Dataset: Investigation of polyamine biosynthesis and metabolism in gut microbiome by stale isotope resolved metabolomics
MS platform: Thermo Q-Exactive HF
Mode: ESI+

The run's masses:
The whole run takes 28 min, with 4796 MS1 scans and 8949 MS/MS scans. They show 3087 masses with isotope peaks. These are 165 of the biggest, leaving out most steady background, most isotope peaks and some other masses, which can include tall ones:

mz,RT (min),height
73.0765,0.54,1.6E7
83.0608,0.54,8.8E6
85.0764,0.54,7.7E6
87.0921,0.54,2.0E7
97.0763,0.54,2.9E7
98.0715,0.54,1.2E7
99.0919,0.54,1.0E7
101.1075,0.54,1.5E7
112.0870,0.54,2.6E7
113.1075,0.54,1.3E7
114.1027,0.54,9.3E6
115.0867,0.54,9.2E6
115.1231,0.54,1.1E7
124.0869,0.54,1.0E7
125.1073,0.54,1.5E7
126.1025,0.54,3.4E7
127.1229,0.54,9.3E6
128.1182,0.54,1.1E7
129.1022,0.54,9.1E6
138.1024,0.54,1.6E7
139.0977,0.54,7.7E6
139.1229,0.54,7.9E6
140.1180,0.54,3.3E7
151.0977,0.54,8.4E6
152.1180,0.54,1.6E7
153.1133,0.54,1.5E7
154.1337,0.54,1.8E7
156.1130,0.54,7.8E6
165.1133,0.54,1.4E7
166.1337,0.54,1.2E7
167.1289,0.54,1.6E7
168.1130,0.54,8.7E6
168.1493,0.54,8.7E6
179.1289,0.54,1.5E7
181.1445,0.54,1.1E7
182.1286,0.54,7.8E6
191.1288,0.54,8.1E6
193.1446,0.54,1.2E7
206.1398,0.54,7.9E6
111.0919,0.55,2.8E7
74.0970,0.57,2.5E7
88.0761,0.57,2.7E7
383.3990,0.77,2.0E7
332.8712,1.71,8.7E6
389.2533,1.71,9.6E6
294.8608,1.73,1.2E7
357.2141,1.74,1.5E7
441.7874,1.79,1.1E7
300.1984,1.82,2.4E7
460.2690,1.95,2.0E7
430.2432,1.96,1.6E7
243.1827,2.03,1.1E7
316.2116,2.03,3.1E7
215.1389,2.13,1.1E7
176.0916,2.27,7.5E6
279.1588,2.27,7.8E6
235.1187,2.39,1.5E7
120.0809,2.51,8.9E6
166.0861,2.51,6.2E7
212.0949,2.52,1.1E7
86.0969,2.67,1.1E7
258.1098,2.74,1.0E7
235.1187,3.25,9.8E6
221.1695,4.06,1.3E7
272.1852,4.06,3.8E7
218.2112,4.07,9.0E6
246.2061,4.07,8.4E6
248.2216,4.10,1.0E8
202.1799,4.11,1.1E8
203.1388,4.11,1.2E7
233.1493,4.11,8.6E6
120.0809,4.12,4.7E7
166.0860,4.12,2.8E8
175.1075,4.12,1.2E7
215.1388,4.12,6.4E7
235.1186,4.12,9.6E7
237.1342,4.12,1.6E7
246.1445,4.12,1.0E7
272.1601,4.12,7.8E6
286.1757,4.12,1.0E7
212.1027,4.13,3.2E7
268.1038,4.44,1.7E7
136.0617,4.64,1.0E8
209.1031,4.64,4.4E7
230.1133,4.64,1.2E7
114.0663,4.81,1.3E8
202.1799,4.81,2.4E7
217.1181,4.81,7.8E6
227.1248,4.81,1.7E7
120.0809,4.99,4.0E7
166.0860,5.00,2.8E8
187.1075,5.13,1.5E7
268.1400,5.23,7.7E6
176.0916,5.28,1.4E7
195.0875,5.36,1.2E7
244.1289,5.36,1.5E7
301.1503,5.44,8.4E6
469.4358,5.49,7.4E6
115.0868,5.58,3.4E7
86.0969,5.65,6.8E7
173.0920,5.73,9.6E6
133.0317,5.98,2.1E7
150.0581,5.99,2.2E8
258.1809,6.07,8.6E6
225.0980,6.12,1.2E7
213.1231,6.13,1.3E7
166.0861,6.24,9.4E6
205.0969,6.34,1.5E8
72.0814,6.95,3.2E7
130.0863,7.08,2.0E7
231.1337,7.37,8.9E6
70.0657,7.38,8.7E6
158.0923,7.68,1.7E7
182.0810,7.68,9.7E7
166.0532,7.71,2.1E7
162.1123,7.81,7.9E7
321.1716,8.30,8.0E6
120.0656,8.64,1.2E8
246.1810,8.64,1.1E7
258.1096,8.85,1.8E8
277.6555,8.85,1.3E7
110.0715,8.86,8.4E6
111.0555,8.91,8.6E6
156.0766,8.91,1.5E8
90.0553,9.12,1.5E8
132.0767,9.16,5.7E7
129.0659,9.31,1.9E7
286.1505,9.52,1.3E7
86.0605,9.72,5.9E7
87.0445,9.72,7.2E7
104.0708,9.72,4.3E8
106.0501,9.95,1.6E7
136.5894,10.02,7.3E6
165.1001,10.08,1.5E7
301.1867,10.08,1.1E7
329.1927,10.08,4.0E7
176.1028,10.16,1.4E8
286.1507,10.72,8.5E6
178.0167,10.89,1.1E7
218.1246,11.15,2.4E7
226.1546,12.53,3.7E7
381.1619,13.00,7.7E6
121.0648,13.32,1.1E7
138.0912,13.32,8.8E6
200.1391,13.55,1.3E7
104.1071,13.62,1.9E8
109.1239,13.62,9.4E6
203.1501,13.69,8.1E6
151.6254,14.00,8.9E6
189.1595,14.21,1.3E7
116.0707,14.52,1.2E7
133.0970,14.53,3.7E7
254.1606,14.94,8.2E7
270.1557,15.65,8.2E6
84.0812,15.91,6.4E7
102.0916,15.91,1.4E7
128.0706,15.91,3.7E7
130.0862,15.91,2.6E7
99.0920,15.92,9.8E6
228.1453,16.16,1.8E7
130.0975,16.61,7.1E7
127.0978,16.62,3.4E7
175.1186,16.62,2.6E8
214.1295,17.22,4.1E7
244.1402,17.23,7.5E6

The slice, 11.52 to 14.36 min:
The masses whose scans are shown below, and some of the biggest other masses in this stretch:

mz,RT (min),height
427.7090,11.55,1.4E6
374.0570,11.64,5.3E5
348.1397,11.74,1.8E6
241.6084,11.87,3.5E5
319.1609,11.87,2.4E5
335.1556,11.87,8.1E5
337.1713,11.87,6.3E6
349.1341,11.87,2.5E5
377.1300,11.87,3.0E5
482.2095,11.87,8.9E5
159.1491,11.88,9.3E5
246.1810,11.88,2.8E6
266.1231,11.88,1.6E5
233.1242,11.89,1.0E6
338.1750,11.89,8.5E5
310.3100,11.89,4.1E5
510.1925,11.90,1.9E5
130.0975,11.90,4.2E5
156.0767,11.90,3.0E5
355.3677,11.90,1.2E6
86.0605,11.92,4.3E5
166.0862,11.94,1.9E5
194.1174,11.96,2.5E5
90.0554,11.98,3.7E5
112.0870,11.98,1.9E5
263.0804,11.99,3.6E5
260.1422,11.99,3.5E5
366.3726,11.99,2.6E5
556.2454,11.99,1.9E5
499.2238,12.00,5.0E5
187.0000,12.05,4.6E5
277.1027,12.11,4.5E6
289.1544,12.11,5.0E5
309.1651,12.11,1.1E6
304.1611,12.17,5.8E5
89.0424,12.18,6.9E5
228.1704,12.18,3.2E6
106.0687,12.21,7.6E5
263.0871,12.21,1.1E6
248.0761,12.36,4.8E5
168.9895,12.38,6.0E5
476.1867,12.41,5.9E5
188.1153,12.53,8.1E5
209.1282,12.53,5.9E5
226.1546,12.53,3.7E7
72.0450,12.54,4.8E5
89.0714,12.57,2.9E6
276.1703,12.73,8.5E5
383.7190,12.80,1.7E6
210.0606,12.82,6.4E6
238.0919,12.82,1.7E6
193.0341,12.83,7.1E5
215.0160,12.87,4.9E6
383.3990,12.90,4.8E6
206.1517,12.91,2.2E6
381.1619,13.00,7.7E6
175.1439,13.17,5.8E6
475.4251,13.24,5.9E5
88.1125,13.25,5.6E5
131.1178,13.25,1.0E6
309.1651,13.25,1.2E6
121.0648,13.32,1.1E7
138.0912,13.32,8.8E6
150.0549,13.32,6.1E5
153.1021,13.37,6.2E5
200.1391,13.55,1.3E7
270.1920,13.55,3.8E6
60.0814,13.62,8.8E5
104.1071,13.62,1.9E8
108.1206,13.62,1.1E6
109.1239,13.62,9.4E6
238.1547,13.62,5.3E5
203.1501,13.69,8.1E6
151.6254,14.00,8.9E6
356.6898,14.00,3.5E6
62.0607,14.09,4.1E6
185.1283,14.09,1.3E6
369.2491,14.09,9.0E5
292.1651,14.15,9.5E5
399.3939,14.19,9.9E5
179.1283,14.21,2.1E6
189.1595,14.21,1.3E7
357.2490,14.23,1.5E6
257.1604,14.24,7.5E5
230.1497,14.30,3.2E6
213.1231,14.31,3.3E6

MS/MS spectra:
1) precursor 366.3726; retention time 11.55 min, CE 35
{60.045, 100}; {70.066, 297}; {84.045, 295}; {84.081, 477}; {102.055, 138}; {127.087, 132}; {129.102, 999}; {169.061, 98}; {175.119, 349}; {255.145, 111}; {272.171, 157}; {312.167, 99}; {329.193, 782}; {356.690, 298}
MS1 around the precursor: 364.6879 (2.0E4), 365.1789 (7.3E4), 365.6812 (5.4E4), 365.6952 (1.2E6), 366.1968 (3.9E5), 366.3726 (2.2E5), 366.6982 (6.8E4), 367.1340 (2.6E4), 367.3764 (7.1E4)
Ion formula probably C24H48NO+. This scan alone may not settle the call. Some main peaks are unassigned, so the spectrum may be mixed. The spectrum may be mixed.

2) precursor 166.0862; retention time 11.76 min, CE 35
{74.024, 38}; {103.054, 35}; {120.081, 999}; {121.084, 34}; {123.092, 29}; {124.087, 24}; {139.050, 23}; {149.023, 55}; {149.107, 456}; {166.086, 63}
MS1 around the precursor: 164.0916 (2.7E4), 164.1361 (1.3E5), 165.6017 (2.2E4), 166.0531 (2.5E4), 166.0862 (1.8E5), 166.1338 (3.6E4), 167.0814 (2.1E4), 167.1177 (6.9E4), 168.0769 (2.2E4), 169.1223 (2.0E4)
Likely formula C9H11NO2 ([M+H]+, ion C9H12NO2+). This scan alone may not settle the call.
Peak assignments: 166.086 C9H12NO2+ precursor | 120.081 C8H10N+

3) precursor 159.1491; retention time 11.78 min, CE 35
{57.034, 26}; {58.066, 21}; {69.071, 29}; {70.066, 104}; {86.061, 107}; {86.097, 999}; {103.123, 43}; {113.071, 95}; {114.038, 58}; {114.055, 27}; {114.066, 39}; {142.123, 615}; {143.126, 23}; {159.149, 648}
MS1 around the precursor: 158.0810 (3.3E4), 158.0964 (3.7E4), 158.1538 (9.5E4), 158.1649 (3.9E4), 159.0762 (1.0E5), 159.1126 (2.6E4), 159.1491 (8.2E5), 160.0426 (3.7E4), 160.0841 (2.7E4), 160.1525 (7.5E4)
[M+H]+ of C3:0 Cadaverine (C8H18N2O); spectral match. CCC(=O)NCCCCCN.
Peak assignments: 159.149 C8H19N2O+ precursor | 142.123 C8H16NO+ | 103.123 C5H15N2+ | 86.097 C5H12N+ | 86.061 C4H8NO+ | 69.071 C5H9+ | 57.034 C3H5O+

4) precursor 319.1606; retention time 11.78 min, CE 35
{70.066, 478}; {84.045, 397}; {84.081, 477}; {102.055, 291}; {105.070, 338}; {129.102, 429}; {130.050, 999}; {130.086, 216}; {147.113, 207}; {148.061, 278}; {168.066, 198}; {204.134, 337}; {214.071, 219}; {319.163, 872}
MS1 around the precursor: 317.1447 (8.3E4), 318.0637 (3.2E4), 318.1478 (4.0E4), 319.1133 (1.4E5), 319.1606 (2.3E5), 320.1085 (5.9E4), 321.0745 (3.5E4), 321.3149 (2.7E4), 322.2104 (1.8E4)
Likely formula C12H22N4O6 ([M+H]+, ion C12H23N4O6+).
Structure candidates for C12H22N4O6 [M+H]+, most likely first: aspartylglycyllysine, NCCCCC(NC(=O)CNC(=O)C(N)CC(=O)O)C(=O)O 0.24 | not listed 0.76
Peak assignments: 319.163 C12H23N4O6+ precursor | 214.071 C9H12NO5+ | 204.134 C8H18N3O3+ | 168.066 C8H10NO3+ | 148.061 C5H10NO4+ | 147.113 C6H15N2O2+ | 130.086 C6H12NO2+ | 130.050 C5H8NO3+ | 129.102 C6H13N2O+ | 105.070 C8H9+ | 102.055 C4H8NO2+ | 84.081 C5H10N+ | 84.045 C4H6NO+ | 70.066 C4H8N+

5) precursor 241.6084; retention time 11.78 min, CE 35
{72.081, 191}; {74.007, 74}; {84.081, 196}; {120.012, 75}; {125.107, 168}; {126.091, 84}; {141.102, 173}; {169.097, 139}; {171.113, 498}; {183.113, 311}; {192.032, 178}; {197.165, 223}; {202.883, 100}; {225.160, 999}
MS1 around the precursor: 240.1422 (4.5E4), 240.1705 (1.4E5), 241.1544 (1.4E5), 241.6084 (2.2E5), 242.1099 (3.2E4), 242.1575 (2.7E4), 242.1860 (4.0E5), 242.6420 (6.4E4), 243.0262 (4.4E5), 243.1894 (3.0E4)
No confident formula. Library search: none. The spectrum may be mixed.

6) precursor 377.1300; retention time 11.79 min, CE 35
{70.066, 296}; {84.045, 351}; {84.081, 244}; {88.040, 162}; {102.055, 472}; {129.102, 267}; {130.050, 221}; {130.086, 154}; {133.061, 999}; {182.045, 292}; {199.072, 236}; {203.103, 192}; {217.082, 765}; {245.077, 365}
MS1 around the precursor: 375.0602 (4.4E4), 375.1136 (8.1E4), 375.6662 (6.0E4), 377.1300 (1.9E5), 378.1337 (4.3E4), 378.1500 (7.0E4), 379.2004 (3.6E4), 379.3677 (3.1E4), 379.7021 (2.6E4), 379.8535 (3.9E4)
Tentatively Asp-Glu-Asn, NC(=O)CC(NC(=O)C(CCC(=O)O)NC(=O)C(N)CC(=O)O)C(=O)O or a related isomer (C13H20N4O9, [M+H]+).
Peak assignments: 245.077 C9H13N2O6+ | 217.082 C8H13N2O5+ | 203.103 C8H15N2O4+ | 199.072 C8H11N2O4+ | 182.045 C8H8NO4+ | 133.061 C4H9N2O3+ | 130.086 C6H12NO2+ | 130.050 C5H8NO3+ | 129.102 C6H13N2O+ | 102.055 C4H8NO2+ | 88.040 C3H6NO2+ | 84.081 C5H10N+ | 84.045 C4H6NO+ | 70.066 C4H8N+

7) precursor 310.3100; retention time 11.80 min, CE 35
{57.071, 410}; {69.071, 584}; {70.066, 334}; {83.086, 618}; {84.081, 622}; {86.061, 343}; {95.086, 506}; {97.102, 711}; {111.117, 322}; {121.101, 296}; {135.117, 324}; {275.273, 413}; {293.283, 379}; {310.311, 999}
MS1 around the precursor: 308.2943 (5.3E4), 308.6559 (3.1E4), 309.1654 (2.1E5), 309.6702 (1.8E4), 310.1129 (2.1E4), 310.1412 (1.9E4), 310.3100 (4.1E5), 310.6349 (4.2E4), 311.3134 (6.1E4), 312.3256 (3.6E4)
Composition C20H40NO+; not identified further.
Peak assignments: 310.311 C20H40NO+ precursor | 275.273 C20H35+ | 135.117 C10H15+ | 121.101 C9H13+ | 111.117 C8H15+ | 97.102 C7H13+ | 95.086 C7H11+ | 86.061 C4H8NO+ | 84.081 C5H10N+ | 83.086 C6H11+ | 70.066 C4H8N+ | 69.071 C5H9+ | 57.071 C4H9+

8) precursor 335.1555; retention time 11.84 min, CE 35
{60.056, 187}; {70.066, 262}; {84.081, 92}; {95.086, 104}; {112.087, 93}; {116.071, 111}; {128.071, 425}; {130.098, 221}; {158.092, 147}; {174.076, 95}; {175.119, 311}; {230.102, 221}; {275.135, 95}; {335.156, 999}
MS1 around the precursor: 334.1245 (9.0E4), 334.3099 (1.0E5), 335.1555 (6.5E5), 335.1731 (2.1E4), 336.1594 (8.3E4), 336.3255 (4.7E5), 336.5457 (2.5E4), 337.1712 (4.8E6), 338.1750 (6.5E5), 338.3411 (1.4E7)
Likely formula C12H22N4O7 ([M+H]+, ion C12H23N4O7+).
Peak assignments: 335.156 C12H23N4O7+ precursor | 230.102 C10H16NO5+ | 175.119 C6H15N4O2+ | 174.076 C7H12NO4+ | 158.092 C6H12N3O2+ | 130.098 C5H12N3O+ | 128.071 C6H10NO2+ | 116.071 C5H10NO2+ | 112.087 C5H10N3+ | 95.086 C7H11+ | 84.081 C5H10N+ | 70.066 C4H8N+

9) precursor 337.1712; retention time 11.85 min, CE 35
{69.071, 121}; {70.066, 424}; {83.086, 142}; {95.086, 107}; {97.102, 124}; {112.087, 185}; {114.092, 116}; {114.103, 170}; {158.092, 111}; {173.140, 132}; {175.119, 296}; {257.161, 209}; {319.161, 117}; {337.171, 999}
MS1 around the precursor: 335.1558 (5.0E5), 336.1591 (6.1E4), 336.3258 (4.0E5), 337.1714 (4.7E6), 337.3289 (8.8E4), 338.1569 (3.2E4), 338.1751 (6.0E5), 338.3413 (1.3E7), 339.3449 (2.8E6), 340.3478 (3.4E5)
Likely formula C12H24N4O7 ([M+H]+, ion C12H25N4O7+).
Structure candidates for C12H24N4O7 [M+H]+, most likely first: N2-Fructopyranosylarginine, N=C(N)NCCCC(NCC1(O)OCC(O)C(O)C1O)C(=O)O 0.22 | NC(N)=NCCCC(NCC(=O)C(O)C(O)C(O)CO)C(=O)O 0.09 | NC(N)=NCCCC(NC1C(O)OC(CO)C(O)C1O)C(=O)O 0.05 | not listed 0.64
Peak assignments: 337.171 C12H25N4O7+ precursor | 319.161 C12H23N4O6+ | 257.161 C11H21N4O3+ | 175.119 C6H15N4O2+ | 173.140 C7H17N4O+ | 158.092 C6H12N3O2+ | 114.103 C5H12N3+ | 114.092 C6H12NO+ | 112.087 C5H10N3+ | 97.102 C7H13+ | 95.086 C7H11+ | 83.086 C6H11+ | 70.066 C4H8N+ | 69.071 C5H9+

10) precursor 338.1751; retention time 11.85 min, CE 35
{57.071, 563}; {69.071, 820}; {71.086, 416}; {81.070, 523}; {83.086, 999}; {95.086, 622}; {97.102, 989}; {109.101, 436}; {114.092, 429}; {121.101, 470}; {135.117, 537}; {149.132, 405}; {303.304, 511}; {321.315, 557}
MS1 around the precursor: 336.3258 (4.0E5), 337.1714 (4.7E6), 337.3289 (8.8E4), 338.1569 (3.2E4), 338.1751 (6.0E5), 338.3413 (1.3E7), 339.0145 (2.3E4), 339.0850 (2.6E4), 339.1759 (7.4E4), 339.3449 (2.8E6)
Ion formula probably C12H25N4O7+. What was isolated is the M+1 isotope of that ion. The spectrum may be mixed.

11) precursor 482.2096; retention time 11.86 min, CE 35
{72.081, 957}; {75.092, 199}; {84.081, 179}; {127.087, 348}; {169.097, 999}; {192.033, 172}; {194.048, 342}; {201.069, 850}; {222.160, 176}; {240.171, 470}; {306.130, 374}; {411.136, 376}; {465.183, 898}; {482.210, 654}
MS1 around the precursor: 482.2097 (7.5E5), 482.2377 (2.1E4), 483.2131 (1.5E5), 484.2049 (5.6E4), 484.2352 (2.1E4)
Likely formula C18H35N5O6S2 ([M+H]+, ion C18H36N5O6S2+).
Structure candidates for C18H35N5O6S2 [M+H]+, most likely first: CC(=O)NC(CSSCC(NC(=O)C(C)O)C(=O)O)C(=O)NCCCNCCCCN (in silico) 0.11 | not listed 0.89
Peak assignments: 482.210 C18H36N5O6S2+ precursor | 465.183 C18H33N4O6S2+ | 411.136 C14H27N4O6S2+ | 306.130 C12H24N3O2S2+ | 240.171 C12H22N3O2+ | 222.160 C12H20N3O+ | 201.069 C8H13N2O2S+ | 194.048 C6H12NO4S+ | 192.033 C6H10NO4S+ | 169.097 C8H13N2O2+ | 127.087 C6H11N2O+ | 84.081 C5H10N+ | 75.092 C3H11N2+ | 72.081 C4H10N+

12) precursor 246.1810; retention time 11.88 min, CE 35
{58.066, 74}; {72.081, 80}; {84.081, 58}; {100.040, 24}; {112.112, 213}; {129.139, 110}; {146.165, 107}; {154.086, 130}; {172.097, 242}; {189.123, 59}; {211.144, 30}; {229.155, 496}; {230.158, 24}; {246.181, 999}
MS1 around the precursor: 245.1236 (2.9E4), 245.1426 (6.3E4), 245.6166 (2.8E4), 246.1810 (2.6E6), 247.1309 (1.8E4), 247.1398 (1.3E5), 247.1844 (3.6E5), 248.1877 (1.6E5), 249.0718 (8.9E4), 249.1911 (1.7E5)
[M+H]+ of C11H23N3O3, probably N8-succinylspermidine, NCCCNCCCCNC(=O)CCC(=O)O.
Structure candidates for C11H23N3O3 [M+H]+, most likely first: N8-succinylspermidine, NCCCNCCCCNC(=O)CCC(=O)O 0.76 | not listed 0.24
Peak assignments: 246.181 C11H24N3O3+ precursor | 229.155 C11H21N2O3+ | 211.144 C11H19N2O2+ | 189.123 C8H17N2O3+ | 172.097 C8H14NO3+ | 154.086 C8H12NO2+ | 146.165 C7H20N3+ | 129.139 C7H17N2+ | 112.112 C7H14N+ | 100.040 C4H6NO2+ | 84.081 C5H10N+ | 72.081 C4H10N+ | 58.066 C3H8N+

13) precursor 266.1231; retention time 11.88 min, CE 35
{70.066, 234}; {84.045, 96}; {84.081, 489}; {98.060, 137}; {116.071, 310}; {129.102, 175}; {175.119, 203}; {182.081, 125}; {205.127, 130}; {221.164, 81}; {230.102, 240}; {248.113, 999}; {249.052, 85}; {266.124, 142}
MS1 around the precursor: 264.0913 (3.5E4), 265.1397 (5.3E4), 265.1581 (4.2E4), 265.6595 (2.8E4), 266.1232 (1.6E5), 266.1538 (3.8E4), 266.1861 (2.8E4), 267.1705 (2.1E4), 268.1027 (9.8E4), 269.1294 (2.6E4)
Likely formula C10H19NO7 ([M+H]+, ion C10H20NO7+).
Structure candidates for C10H19NO7 [M+H]+, most likely first: 1-[(3-carboxypropyl)amino]-1-deoxy-fructofuranose, O=C(O)CCCNCC1(O)OC(CO)C(O)C1O 0.14 | O=CC(NCCCC(=O)O)C(O)C(O)C(O)CO (in silico) 0.06 | O=C(O)CCCNCC(=O)C(O)C(O)C(O)CO 0.06 | not listed 0.74
Peak assignments: 266.124 C10H20NO7+ precursor | 248.113 C10H18NO6+ | 230.102 C10H16NO5+ | 182.081 C9H12NO3+ | 116.071 C5H10NO2+ | 98.060 C5H8NO+ | 84.081 C5H10N+ | 84.045 C4H6NO+ | 70.066 C4H8N+

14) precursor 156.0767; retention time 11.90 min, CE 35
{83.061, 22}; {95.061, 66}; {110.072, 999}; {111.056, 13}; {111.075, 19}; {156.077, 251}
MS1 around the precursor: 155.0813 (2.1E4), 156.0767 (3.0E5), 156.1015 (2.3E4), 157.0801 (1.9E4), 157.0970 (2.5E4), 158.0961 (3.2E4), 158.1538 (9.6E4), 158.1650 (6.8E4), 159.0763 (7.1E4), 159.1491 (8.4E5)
[M+H]+ of C6H9N3O2; probably histidine, NC(Cc1c[nH]cn1)C(=O)O or a near isomer.
Structure candidates for C6H9N3O2 [M+H]+, most likely first: histidine, NC(Cc1c[nH]cn1)C(=O)O 0.45 | not listed 0.55
Peak assignments: 156.077 C6H10N3O2+ precursor | 110.072 C5H8N3+ | 95.061 C5H7N2+

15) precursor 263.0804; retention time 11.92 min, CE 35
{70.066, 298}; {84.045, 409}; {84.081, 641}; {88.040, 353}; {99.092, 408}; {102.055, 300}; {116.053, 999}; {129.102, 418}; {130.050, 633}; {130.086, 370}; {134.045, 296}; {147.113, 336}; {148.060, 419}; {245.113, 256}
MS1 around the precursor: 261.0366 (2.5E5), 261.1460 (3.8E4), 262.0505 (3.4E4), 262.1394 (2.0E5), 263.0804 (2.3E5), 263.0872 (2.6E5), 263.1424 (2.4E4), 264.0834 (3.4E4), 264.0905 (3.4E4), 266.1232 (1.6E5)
Fragments with one fitting formula: 147.113 C6H15N2O2+, 130.086 C6H12NO2+, 130.050 C5H8NO3+, 129.102 C6H13N2O+, 102.055 C4H8NO2+, 99.092 C5H11N2+, 88.040 C3H6NO2+, 84.081 C5H10N+, 84.045 C4H6NO+, 70.066 C4H8N+. Possible markers: 84.081 (lysine or pipecolate immonium), 84.045 (glutamate or glutamine fragment), 70.066 (proline immonium). Ranked ion formulas (unconfirmed): C8H15N4O4S+, score 0.36. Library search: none. The spectrum may be mixed.

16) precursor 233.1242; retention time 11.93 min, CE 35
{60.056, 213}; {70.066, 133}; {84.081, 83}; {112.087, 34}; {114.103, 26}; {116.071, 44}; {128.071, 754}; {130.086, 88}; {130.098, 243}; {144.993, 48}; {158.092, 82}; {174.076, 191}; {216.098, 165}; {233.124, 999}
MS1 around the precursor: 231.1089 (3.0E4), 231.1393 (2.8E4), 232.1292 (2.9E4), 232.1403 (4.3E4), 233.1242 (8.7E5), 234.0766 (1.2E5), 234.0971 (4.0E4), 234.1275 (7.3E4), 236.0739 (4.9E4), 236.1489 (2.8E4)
Level 3: related to the [M+H]+ ion of Octopine, CC(NC(CCCN=C(N)N)C(=O)O)C(=O)O, with -CH2 (-14.0157 Da). That gives C8H16N4O4 ([M+H]+). Most simply one CH2 fewer (demethylated form or lower homolog), position undetermined. The link is tentative.
Peak assignments: 233.124 C8H17N4O4+ precursor | 216.098 C8H14N3O4+ | 174.076 C7H12NO4+ | 158.092 C6H12N3O2+ | 130.098 C5H12N3O+ | 130.086 C6H12NO2+ | 128.071 C6H10NO2+ | 116.071 C5H10NO2+ | 114.103 C5H12N3+ | 112.087 C5H10N3+ | 84.081 C5H10N+ | 70.066 C4H8N+

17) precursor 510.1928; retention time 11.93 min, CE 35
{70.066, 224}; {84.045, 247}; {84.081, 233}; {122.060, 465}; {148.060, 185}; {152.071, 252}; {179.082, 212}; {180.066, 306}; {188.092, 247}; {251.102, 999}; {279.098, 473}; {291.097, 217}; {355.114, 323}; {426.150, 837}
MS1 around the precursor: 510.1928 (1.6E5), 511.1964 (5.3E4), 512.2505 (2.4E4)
Fragments with one fitting formula: 152.071 C8H10NO2+, 122.060 C7H8NO+, 84.081 C5H10N+, 84.045 C4H6NO+, 70.066 C4H8N+. Possible markers: 84.081 (lysine or pipecolate immonium), 84.045 (glutamate or glutamine fragment), 70.066 (proline immonium). No confident formula. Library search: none.

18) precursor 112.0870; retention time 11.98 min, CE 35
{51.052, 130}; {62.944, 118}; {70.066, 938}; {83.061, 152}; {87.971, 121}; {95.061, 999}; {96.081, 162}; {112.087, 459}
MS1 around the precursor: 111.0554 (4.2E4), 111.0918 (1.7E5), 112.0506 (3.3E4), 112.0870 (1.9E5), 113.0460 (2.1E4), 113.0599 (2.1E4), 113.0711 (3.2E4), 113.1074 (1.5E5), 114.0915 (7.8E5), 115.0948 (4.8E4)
Likely formula C5H9N3 ([M+H]+, ion C5H10N3+).
Structure candidates for C5H9N3 [M+H]+, most likely first: Histamine, NCCc1c[nH]cn1 0.39 | not listed 0.61
Peak assignments: 112.087 C5H10N3+ precursor | 95.061 C5H7N2+ | 83.061 C4H7N2+ | 70.066 C4H8N+

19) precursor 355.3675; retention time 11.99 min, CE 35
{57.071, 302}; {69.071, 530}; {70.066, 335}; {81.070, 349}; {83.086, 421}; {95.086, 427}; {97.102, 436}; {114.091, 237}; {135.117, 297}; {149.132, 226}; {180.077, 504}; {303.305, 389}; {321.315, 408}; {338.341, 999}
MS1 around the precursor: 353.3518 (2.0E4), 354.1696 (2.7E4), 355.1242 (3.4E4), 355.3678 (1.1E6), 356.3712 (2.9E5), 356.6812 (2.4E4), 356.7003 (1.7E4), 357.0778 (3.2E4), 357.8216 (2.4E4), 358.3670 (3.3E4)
Tentatively the lipid FA 22:1 amide (C22H43NO, [M+NH4]+).
Peak assignments: 338.341 C22H44NO+ | 149.132 C11H17+ | 135.117 C10H15+ | 114.091 C6H12NO+ | 97.102 C7H13+ | 95.086 C7H11+ | 83.086 C6H11+ | 81.070 C6H9+ | 70.066 C4H8N+ | 69.071 C5H9+ | 57.071 C4H9+

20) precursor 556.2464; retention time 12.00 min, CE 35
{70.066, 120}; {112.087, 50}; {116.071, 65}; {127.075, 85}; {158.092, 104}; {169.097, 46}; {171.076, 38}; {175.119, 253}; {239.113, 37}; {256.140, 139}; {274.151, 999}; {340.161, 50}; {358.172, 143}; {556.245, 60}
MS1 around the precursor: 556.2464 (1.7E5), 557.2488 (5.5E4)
Formula C27H31F2N7O4 ([M+H]+), rings plus double bonds: 15. No structure assigned.
Peak assignments: 556.245 C27H32F2N7O4+ precursor | 358.172 C23H21FN3+ | 274.151 C10H20N5O4+ | 256.140 C10H18N5O3+ | 175.119 C6H15N4O2+ | 169.097 C8H13N2O2+ | 158.092 C6H12N3O2+ | 127.075 C7H11O2+ | 116.071 C5H10NO2+ | 112.087 C5H10N3+ | 70.066 C4H8N+

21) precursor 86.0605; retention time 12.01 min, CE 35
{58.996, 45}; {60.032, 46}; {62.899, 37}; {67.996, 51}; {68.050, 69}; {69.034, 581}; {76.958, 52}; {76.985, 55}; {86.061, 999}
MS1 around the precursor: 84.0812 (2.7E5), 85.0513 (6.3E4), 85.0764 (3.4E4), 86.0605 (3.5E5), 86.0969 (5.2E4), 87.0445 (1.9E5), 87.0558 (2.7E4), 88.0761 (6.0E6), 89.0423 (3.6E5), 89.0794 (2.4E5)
Precursor loses NH3 to 69.034, H2O to 68.050. Fragments with one fitting formula: 69.034 C4H5O+, 68.050 C4H6N+. No confident formula. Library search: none.

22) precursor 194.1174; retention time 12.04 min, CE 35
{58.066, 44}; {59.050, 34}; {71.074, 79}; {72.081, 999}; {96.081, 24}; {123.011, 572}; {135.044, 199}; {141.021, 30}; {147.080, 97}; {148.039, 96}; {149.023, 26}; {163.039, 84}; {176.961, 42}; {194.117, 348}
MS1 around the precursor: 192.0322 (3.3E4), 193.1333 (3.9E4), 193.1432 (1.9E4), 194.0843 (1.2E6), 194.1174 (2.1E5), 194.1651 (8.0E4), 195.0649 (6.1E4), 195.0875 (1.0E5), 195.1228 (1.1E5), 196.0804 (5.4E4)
Fragments with one fitting formula: 72.081 C4H10N+. No confident formula. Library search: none. The spectrum may be mixed.

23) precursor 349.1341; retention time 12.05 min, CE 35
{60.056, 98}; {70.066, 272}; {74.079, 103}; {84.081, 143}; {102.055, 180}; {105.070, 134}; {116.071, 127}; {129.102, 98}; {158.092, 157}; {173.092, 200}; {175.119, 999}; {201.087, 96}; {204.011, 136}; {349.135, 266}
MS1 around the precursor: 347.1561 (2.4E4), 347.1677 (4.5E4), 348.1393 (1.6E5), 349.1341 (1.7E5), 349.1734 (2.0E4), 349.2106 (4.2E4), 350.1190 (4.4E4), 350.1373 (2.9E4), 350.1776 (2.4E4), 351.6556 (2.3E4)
Fragments with one fitting formula: 158.092 C6H12N3O2+, 129.102 C6H13N2O+, 116.071 C5H10NO2+, 105.070 C8H9+, 102.055 C4H8NO2+, 84.081 C5H10N+, 70.066 C4H8N+. Possible markers: 70.066 (proline immonium). Ranked ion formulas (unconfirmed): C12H21N4O8+, score 0.25. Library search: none.

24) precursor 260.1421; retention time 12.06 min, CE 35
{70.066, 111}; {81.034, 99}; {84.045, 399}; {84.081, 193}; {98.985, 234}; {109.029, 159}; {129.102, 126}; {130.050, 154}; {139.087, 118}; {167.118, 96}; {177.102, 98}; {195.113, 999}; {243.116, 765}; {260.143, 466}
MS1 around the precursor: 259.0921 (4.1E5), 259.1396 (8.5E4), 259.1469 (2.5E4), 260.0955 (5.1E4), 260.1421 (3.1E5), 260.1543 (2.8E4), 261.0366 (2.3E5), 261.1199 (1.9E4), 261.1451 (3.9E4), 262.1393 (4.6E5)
Ion formula probably C11H22N3O2S+.
Peak assignments: 260.143 C11H22N3O2S+ precursor | 243.116 C11H19N2O2S+ | 195.113 C10H15N2O2+ | 177.102 C10H13N2O+ | 167.118 C9H15N2O+ | 139.087 C7H11N2O+ | 129.102 C6H13N2O+ | 109.029 C6H5O2+ | 84.081 C5H10N+ | 84.045 C4H6NO+ | 81.034 C5H5O+ | 70.066 C4H8N+

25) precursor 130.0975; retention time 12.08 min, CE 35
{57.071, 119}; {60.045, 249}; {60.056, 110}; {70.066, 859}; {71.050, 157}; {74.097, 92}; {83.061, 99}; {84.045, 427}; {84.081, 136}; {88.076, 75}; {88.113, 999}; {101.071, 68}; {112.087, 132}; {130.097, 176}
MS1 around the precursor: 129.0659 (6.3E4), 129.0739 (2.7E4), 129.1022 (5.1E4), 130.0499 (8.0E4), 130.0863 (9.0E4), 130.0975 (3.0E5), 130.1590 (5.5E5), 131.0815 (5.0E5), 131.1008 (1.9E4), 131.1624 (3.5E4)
Ion formula probably C5H12N3O+. The spectrum may be mixed.
Peak assignments: 130.097 C5H12N3O+ precursor | 112.087 C5H10N3+ | 101.071 C4H9N2O+ | 88.076 C4H10NO+ | 84.045 C4H6NO+ | 83.061 C4H7N2+ | 74.097 C4H12N+ | 71.050 C4H7O+ | 70.066 C4H8N+ | 60.045 C2H6NO+ | 57.071 C4H9+

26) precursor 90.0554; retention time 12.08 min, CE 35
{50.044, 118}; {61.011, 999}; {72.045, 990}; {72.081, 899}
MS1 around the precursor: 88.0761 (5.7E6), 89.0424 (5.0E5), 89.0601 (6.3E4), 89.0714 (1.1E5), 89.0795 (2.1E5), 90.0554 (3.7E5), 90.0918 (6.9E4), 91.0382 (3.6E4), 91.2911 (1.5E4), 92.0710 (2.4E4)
Likely formula C3H7NO2 ([M+H]+, ion C3H8NO2+).

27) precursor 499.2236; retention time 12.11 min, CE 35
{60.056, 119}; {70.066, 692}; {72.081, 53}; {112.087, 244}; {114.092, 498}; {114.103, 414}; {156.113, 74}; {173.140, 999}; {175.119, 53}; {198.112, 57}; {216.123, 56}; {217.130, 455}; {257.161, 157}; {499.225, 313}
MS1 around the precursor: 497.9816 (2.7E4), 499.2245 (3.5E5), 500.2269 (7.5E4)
Likely formula C18H34N4O12 ([M+H]+, ion C18H35N4O12+).
Peak assignments: 499.225 C18H35N4O12+ precursor | 257.161 C11H21N4O3+ | 217.130 C8H17N4O3+ | 216.123 C10H18NO4+ | 198.112 C10H16NO3+ | 175.119 C6H15N4O2+ | 173.140 C7H17N4O+ | 156.113 C7H14N3O+ | 114.103 C5H12N3+ | 114.092 C6H12NO+ | 112.087 C5H10N3+ | 72.081 C4H10N+ | 70.066 C4H8N+

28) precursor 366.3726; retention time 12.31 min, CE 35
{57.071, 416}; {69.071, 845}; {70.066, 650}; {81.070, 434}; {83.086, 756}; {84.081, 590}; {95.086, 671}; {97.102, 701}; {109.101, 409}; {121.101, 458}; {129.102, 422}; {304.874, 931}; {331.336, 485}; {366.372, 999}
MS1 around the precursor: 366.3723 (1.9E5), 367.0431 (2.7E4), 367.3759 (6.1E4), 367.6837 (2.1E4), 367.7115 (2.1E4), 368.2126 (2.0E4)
Composition C24H48NO+; not identified further. This scan alone may not settle the call.
Peak assignments: 366.372 C24H48NO+ precursor | 331.336 C24H43+ | 121.101 C9H13+ | 109.101 C8H13+ | 97.102 C7H13+ | 95.086 C7H11+ | 84.081 C5H10N+ | 83.086 C6H11+ | 81.070 C6H9+ | 70.066 C4H8N+ | 69.071 C5H9+ | 57.071 C4H9+

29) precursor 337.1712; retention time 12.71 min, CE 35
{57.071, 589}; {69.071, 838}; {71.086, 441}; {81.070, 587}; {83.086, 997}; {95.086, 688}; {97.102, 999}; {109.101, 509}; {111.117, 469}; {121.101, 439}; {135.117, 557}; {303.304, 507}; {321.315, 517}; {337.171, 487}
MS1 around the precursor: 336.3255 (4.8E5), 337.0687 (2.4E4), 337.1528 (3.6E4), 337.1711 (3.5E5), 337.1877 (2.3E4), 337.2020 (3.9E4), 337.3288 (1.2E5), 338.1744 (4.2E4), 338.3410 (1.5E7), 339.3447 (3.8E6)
Ion formula probably C12H25N4O7+. This spectrum alone may not be enough to confirm it.
Peak assignments: 337.171 C12H25N4O7+ precursor | 135.117 C10H15+ | 121.101 C9H13+ | 111.117 C8H15+ | 109.101 C8H13+ | 97.102 C7H13+ | 95.086 C7H11+ | 83.086 C6H11+ | 81.070 C6H9+ | 71.086 C5H11+ | 69.071 C5H9+ | 57.071 C4H9+

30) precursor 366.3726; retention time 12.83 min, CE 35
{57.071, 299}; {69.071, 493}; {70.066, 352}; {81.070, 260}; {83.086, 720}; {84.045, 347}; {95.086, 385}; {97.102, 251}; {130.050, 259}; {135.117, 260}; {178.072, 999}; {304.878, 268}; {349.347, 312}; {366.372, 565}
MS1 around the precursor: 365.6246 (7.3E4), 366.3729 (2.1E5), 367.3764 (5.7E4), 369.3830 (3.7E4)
Ion formula probably C24H48NO+.
Peak assignments: 366.372 C24H48NO+ precursor | 349.347 C24H45O+ | 135.117 C10H15+ | 97.102 C7H13+ | 95.086 C7H11+ | 84.045 C4H6NO+ | 83.086 C6H11+ | 81.070 C6H9+ | 70.066 C4H8N+ | 69.071 C5H9+ | 57.071 C4H9+

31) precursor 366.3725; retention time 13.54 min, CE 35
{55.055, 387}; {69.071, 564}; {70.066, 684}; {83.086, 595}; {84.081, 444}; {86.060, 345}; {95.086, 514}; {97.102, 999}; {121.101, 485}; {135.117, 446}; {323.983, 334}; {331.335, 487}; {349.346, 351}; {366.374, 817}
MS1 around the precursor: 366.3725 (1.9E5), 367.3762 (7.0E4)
Tentatively the lipid FA 24:1 amide (C24H47NO, [M+H]+).
Peak assignments: 366.374 C24H48NO+ precursor | 349.346 C24H45O+ | 135.117 C10H15+ | 121.101 C9H13+ | 97.102 C7H13+ | 95.086 C7H11+ | 86.060 C4H8NO+ | 84.081 C5H10N+ | 83.086 C6H11+ | 70.066 C4H8N+ | 69.071 C5H9+ | 55.055 C4H7+

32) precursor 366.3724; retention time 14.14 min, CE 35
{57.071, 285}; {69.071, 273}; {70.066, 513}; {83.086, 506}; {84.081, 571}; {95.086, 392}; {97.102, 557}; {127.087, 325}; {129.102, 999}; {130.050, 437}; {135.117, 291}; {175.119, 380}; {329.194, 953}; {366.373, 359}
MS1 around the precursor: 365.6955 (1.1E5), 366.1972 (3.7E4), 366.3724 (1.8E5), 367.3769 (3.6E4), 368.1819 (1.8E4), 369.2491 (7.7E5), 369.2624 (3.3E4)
Ion formula probably C24H48NO+.
Peak assignments: 366.373 C24H48NO+ precursor | 135.117 C10H15+ | 97.102 C7H13+ | 95.086 C7H11+ | 84.081 C5H10N+ | 83.086 C6H11+ | 70.066 C4H8N+ | 69.071 C5H9+ | 57.071 C4H9+

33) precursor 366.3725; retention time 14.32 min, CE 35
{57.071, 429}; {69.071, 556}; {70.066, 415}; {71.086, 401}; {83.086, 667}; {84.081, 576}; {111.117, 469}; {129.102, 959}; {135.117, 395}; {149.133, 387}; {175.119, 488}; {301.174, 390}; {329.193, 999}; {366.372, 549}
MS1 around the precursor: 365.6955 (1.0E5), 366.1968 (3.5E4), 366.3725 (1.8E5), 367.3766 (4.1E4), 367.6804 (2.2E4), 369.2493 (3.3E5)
Ion formula probably C24H48NO+.
Peak assignments: 366.372 C24H48NO+ precursor | 149.133 C11H17+ | 135.117 C10H15+ | 111.117 C8H15+ | 84.081 C5H10N+ | 83.086 C6H11+ | 71.086 C5H11+ | 70.066 C4H8N+ | 69.071 C5H9+ | 57.071 C4H9+

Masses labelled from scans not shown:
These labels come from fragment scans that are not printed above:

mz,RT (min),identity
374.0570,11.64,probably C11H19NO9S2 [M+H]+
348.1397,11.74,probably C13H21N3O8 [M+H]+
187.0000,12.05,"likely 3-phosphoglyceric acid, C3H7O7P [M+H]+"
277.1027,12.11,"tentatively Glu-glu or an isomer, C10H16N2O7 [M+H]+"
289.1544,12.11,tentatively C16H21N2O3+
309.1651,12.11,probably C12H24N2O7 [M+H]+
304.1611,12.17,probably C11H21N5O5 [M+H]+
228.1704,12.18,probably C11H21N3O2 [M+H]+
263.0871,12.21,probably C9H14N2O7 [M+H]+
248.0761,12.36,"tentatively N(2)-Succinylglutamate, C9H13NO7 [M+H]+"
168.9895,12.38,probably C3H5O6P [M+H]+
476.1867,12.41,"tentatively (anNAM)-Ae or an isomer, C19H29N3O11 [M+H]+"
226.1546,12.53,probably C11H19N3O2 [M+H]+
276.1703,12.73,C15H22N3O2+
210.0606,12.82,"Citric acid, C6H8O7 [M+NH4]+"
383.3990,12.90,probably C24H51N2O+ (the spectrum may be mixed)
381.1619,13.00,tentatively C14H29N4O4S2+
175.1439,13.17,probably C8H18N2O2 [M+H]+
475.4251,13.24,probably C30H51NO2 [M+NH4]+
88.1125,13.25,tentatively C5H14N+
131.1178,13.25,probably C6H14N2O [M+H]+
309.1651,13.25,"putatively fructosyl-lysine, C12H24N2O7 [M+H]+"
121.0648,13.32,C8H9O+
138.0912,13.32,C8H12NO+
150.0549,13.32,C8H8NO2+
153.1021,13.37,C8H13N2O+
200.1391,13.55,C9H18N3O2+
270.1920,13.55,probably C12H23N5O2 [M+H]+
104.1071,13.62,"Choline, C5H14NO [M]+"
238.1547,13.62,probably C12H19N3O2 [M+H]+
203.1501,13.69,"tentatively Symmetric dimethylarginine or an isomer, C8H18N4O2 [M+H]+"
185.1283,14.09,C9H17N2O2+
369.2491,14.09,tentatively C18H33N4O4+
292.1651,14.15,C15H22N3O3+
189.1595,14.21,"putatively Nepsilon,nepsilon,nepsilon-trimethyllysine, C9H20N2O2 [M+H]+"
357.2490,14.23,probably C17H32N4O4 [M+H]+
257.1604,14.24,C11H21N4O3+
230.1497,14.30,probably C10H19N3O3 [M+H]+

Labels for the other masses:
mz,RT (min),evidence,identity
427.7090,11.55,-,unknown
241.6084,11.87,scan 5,unknown
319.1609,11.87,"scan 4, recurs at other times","probably C12H22N4O6 [M+H]+ (perhaps background, or a peak's tail)"
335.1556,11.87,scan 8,probably C12H22N4O7 [M+H]+
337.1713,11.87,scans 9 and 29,probably C12H24N4O7 [M+H]+
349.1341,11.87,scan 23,unknown
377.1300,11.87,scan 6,"tentatively Asp-Glu-Asn or an isomer, C13H20N4O9 [M+H]+"
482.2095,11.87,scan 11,probably C18H35N5O6S2 [M+H]+
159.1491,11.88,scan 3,"putatively C3:0 Cadaverine, C8H18N2O [M+H]+"
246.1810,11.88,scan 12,"likely N8-succinylspermidine, C11H23N3O3 [M+H]+"
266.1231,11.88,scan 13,probably C10H19NO7 [M+H]+
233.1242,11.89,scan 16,probably C8H16N4O4 [M+H]+
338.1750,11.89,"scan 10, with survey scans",probably an isotope peak of 337.1713
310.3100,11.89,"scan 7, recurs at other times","C20H40NO+ (perhaps background, or a peak's tail)"
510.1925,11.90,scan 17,unknown
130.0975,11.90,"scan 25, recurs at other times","tentatively C5H12N3O+ (the spectrum may be mixed) (perhaps background, or a peak's tail)"
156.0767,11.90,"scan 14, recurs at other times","likely histidine or an isomer, C6H9N3O2 [M+H]+ (perhaps background, or a peak's tail)"
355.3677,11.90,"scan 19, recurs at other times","tentatively FA 22:1 amide, C22H43NO [M+NH4]+, usually a lab contaminant (perhaps background, or a peak's tail)"
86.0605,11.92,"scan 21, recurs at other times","unknown (perhaps background, or a peak's tail)"
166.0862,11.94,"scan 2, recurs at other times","probably C9H11NO2 [M+H]+ (perhaps background, or a peak's tail)"
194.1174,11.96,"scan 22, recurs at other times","unknown (perhaps background, or a peak's tail)"
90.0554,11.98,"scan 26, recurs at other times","probably C3H7NO2 [M+H]+ (perhaps background, or a peak's tail)"
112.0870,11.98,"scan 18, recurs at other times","probably C5H9N3 [M+H]+ (perhaps background, or a peak's tail)"
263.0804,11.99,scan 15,unknown
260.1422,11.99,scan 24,tentatively C11H22N3O2S+
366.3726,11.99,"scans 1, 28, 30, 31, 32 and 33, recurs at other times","tentatively FA 24:1 amide, C24H47NO [M+H]+, usually a lab contaminant (perhaps background, or a peak's tail)"
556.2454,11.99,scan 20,probably C27H31F2N7O4 [M+H]+
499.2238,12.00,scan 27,probably C18H34N4O12 [M+H]+
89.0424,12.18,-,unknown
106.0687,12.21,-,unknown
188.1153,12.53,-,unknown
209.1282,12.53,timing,probably [M+H-NH3]+ of the molecule that gives 226.1546 (C11H19N3O2)
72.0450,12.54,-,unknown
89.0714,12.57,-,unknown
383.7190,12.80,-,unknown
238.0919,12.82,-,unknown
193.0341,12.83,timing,probably [M+H]+ of the molecule that gives 210.0606 (Citric acid)
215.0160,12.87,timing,probably [M+Na]+ of the molecule that gives 210.0606 (Citric acid)
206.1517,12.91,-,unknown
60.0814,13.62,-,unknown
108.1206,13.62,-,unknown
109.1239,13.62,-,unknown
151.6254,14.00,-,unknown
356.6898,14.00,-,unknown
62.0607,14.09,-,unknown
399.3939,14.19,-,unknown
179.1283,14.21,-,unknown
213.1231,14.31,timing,probably [M+H-NH3]+ of the molecule that gives 230.1497 (C10H19N3O3)

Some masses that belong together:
- At 12.53 min, 2 masses probably come from one molecule, C11H19N3O2: 226.1546 [M+H]+ and 209.1282 [M+H-NH3]+.
- At 12.82 min, 3 masses probably come from one molecule, Citric acid (C6H8O7): 210.0606 [M+NH4]+, 193.0341 [M+H]+ and 215.0160 [M+Na]+.
- At 14.30 min, 2 masses probably come from one molecule, C10H19N3O3: 230.1497 [M+H]+ and 213.1231 [M+H-NH3]+.